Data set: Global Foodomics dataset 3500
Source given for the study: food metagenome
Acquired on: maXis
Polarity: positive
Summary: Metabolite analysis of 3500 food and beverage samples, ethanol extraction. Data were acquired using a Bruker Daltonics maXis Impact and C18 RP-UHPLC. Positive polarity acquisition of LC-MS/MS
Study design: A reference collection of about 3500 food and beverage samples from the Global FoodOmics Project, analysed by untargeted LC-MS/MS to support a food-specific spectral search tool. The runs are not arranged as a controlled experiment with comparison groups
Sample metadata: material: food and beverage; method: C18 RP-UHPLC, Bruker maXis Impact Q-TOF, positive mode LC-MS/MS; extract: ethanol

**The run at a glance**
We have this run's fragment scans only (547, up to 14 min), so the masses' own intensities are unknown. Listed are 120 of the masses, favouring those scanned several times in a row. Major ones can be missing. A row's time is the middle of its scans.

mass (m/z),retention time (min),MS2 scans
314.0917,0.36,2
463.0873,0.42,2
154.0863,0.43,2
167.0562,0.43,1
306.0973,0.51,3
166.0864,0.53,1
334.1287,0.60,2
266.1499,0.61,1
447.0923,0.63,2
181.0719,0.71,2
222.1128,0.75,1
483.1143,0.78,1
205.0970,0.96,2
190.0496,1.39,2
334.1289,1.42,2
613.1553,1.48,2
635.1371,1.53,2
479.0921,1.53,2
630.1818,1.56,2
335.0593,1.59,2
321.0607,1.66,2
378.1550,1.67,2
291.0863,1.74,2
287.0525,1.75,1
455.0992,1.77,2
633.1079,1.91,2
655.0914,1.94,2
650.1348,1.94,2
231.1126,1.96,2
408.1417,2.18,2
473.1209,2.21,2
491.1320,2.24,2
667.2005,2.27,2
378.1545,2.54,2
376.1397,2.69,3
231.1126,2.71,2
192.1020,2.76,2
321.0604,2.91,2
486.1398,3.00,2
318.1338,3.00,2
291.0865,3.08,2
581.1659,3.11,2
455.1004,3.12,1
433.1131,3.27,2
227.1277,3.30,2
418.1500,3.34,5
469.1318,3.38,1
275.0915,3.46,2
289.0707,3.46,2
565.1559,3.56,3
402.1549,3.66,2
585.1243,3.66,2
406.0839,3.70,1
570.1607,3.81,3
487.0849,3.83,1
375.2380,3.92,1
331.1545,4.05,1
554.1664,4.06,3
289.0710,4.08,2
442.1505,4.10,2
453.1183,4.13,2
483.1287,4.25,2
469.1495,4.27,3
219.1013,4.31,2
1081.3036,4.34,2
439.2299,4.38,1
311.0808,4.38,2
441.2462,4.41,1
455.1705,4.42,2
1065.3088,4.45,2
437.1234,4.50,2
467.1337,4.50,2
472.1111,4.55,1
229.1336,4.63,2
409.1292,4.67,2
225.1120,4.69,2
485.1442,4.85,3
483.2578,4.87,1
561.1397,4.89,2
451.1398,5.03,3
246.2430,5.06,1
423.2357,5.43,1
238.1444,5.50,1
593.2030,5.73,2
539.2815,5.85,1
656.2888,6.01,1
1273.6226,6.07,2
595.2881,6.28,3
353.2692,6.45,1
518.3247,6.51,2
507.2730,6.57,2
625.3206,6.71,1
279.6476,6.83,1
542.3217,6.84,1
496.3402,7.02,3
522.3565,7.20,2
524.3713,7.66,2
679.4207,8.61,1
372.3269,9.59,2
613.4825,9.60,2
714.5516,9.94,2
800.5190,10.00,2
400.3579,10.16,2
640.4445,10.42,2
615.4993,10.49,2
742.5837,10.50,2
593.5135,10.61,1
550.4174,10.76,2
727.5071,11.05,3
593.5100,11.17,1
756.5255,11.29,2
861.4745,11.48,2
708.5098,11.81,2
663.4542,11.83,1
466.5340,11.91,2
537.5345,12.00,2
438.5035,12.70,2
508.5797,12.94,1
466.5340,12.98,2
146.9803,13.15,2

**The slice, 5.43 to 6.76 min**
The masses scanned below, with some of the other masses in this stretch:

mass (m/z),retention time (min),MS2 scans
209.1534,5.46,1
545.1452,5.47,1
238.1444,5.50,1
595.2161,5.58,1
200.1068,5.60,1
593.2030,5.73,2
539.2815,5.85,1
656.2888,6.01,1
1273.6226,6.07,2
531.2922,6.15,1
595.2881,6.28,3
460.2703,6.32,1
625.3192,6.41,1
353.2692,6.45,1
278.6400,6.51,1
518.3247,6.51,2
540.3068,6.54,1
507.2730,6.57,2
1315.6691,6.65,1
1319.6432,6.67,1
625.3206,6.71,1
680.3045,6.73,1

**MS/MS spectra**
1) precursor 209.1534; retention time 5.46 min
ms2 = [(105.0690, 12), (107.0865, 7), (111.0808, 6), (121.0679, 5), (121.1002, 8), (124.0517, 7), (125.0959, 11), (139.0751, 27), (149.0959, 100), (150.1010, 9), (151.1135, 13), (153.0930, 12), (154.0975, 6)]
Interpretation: The ion is C13H21O2+.
Structure candidates for C13H22O3 [M+H-H2O]+, most likely first: 9-Epiblumenol B, CC1=CC(=O)CC(C)(C)C1(O)CCC(C)O: 0.29; other: 0.71
Assigned peaks: 107.0865 C8H11+; 111.0808 C7H11O+ loss of C6H10O; 125.0959 C8H13O+ loss of C5H8O; 139.0751 C8H11O2+ loss of C5H10; 149.0959 C10H13O+ loss of C3H8O

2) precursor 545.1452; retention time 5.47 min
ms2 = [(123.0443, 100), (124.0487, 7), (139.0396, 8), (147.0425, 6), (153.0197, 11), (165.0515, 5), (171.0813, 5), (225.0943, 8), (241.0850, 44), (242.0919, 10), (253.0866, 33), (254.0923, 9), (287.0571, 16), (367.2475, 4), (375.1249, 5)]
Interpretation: Small ions: 139.0396 C7H7O3+, 123.0443 C7H7O2+. No formula scored well. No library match.

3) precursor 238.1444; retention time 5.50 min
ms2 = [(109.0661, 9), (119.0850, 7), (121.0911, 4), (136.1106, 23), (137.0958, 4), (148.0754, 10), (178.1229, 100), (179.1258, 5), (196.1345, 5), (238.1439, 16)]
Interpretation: Likely formula C13H19NO3 ([M+H]+, ion C13H20NO3+).
Assigned peaks: 119.0850 C9H11+; 137.0958 C9H13O+; 148.0754 C9H10NO+ loss of C4H10O2; 178.1229 C11H16NO+ loss of C2H4O2; 238.1439 C13H20NO3+ (precursor)

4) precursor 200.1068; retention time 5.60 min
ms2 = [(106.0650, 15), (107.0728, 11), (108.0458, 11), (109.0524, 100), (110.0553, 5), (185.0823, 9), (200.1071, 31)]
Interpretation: Likely formula C13H13NO ([M+H]+, ion C13H14NO+). Likely class: Benzene and substituted derivatives. A better scan would help confirm this.
Assigned peaks: 106.0650 C7H8N+ loss of C6H6O; 107.0728 C7H9N+•; 109.0524 C6H7NO+•; 200.1071 C13H14NO+ (precursor)

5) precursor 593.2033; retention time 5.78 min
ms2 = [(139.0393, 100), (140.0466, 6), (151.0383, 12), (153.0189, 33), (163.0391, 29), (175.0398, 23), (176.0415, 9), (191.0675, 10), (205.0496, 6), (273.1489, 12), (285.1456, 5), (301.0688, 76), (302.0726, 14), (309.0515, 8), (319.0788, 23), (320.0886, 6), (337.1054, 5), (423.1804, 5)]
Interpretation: Small ions: 139.0393 C7H7O3+. No formula scored well. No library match.

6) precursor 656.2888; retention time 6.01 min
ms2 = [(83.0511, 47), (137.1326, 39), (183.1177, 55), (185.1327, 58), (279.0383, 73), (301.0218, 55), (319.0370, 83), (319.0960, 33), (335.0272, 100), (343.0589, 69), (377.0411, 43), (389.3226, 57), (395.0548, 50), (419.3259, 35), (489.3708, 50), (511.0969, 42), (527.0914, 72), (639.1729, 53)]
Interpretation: Small ions: 137.1326 C10H17+. No formula scored well. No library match.

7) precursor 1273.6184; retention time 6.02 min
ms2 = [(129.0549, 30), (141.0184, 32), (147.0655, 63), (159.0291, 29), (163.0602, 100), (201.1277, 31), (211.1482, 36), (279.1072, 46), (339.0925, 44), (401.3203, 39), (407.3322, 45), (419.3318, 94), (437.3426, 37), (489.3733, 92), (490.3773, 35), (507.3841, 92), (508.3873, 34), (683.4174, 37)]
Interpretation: [M+H]+ of C62H96O27; a weak lead is Floratheasaponin H, CC=C(C)C(=O)OC1C(OC(C)=O)C2(CO)C(OC(C)=O)CC3(C)C(=CCC4C5(C)CCC(OC6OC(C(=O)O)C(O)C(OC7OCC(O)C(O)C7OC7OC(C)C(O)C(O)C7O)C6OC6OC(CO)C(O)C(O)C6O)C(C)(C)C5CCC43C)C2CC1(C)C or something close to it. Likely class: Prenol lipids.
Assigned peaks: 129.0549 C6H9O3+; 141.0184 C6H5O4+; 147.0655 C6H11O4+; 159.0291 C6H7O5+; 163.0602 C6H11O5+; 201.1277 C14H17O+; 211.1482 C16H19+; 279.1072 C11H19O8+; 339.0925 C12H19O11+; 401.3203 C30H41+; 407.3322 C29H43O+; 419.3318 C30H43O+; 437.3426 C30H45O2+; 489.3733 C34H49O2+; 507.3841 C34H51O3+

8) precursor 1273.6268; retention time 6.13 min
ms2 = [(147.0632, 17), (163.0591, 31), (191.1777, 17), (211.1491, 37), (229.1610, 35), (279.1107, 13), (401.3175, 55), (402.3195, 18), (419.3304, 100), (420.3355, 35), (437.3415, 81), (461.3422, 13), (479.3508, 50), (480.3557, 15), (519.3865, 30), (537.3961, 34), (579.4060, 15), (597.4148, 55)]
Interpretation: Tentative composition C62H97O27+. A better scan would help confirm this.

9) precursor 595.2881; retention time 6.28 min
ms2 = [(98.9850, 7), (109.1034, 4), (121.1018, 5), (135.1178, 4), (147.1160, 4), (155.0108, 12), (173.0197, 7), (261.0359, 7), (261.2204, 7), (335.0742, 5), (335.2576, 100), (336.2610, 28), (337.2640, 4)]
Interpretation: Likely the lipid LPI 18:3 (C27H47O12P, [M+H]+).
Assigned peaks: 98.9850 H4O4P+; 121.1018 C9H13+; 135.1178 C10H15+; 155.0108 C3H8O5P+; 335.0742 C9H20O11P+; 335.2576 C21H35O3+

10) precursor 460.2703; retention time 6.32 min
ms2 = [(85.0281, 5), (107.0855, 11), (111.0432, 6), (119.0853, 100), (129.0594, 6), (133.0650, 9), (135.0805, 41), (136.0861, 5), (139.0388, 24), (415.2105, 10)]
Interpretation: Candidate ion formulas, none certain: C26H38NO6+ 0.61. Assuming C26H38NO6+: assigned ions: 415.2105 C24H31O6+, 139.0388 C7H7O3+, 135.0805 C9H11O+, 133.0650 C9H9O+, 119.0853 C9H11+, 107.0855 C8H11+, 85.0281 C4H5O2+. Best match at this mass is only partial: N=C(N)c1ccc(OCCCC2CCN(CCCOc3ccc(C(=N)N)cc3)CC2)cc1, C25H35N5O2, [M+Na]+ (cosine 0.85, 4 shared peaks).

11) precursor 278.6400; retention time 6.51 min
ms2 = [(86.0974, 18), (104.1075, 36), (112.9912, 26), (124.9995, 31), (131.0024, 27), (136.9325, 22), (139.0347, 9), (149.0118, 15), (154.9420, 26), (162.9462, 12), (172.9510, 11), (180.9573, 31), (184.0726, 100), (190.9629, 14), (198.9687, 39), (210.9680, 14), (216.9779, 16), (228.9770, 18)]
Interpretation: No formula scored well. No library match.

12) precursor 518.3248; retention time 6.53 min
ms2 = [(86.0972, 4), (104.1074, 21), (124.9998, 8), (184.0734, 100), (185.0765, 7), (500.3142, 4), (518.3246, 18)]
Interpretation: Fragments are those of a lysophosphatidylcholine. Mass fits LPC 18:3, C26H48NO7P, as [M+H]+.
Assigned peaks: 86.0972 C5H12N+; 104.1074 C5H14NO+; 124.9998 C2H6O4P+; 184.0734 C5H15NO4P+; 500.3142 C26H47NO6P+ loss of H2O; 518.3246 C26H49NO7P+ (precursor)

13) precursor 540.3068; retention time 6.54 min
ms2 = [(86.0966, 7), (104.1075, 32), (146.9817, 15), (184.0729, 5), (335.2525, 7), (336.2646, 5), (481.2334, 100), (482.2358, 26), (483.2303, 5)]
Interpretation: Comes out with scan 12, and together they fit one molecule, C26H48NO7P, as [M+H]+ there and [M+Na]+ here. The ion is then C26H48NNaO7P+.
Assigned peaks: 86.0966 C5H12N+; 104.1075 C5H14NO+; 146.9817 C2H5NaO4P+; 481.2334 C23H39NaO7P+ loss of C3H9N

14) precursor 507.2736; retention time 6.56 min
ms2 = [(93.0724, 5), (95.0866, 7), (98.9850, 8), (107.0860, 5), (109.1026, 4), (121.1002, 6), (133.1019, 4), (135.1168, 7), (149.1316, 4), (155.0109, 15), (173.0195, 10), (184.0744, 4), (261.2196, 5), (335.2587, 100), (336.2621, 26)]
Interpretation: Small ions: 135.1168 C10H15+, 107.0860 C8H11+. No formula scored well. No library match.

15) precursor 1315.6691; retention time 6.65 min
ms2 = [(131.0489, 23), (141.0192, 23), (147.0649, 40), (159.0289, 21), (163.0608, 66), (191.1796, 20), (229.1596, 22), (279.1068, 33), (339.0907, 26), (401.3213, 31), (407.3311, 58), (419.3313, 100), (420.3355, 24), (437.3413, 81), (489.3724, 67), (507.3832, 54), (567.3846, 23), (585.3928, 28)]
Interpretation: Likely formula C65H102O27 ([M+H]+, ion C65H103O27+).
Assigned peaks: 131.0489 C9H7O+; 141.0192 C6H5O4+; 147.0649 C6H11O4+; 159.0289 C6H7O5+; 163.0608 C6H11O5+; 191.1796 C14H23+; 229.1596 C16H21O+; 279.1068 C11H19O8+; 401.3213 C30H41+; 407.3311 C29H43O+; 419.3313 C30H43O+; 437.3413 C30H45O2+; 489.3724 C34H49O2+; 507.3832 C34H51O3+

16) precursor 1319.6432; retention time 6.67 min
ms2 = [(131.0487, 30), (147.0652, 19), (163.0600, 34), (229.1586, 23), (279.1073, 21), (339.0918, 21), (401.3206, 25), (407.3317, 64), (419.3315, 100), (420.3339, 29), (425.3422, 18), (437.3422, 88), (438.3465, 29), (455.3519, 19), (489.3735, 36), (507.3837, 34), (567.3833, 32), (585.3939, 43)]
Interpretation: Tentative composition C67H99O26+.
Assigned peaks: 131.0487 C9H7O+; 147.0652 C6H11O4+; 163.0600 C6H11O5+; 229.1586 C16H21O+; 279.1073 C11H19O8+; 339.0918 C12H19O11+; 401.3206 C30H41+; 407.3317 C29H43O+; 419.3315 C30H43O+; 425.3422 C29H45O2+; 437.3422 C30H45O2+; 455.3519 C30H47O3+; 489.3735 C34H49O2+; 507.3837 C34H51O3+

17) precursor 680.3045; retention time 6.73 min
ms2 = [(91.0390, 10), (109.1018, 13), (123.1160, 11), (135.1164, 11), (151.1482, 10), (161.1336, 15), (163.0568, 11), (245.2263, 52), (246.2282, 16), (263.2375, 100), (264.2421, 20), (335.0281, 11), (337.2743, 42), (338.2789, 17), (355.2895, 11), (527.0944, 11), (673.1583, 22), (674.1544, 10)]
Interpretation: Small ions: 151.1482 C11H19+, 135.1164 C10H15+, 109.1018 C8H13+, 91.0390 C3H7O3+. No formula scored well. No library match.

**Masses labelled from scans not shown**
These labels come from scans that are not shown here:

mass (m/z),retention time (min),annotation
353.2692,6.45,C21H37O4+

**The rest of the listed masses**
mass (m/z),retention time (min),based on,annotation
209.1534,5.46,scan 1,C13H21O2+
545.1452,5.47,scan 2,not assigned
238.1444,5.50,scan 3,probably C13H19NO3 [M+H]+
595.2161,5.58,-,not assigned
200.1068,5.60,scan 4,probably C13H13NO [M+H]+
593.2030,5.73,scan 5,not assigned
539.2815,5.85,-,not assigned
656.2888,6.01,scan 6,not assigned
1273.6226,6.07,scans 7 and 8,"tentatively Floratheasaponin H or an isomer, C62H96O27 [M+H]+"
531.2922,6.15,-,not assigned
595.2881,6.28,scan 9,"likely LPI 18:3, C27H47O12P [M+H]+"
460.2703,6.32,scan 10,not assigned
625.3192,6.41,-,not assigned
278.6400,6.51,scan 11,not assigned
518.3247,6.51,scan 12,"LPC 18:3, C26H48NO7P [M+H]+"
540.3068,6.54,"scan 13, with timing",probably [M+Na]+ of the molecule that gives 518.3247 (LPC 18:3)
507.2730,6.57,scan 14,not assigned
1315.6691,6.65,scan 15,probably C65H102O27 [M+H]+
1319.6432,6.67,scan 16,tentatively C67H99O26+
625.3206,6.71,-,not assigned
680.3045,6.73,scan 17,not assigned

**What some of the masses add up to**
- At 6.51 min, 2 masses probably come from one molecule, LPC 18:3 (C26H48NO7P): 518.3247 [M+H]+ and 540.3068 [M+Na]+.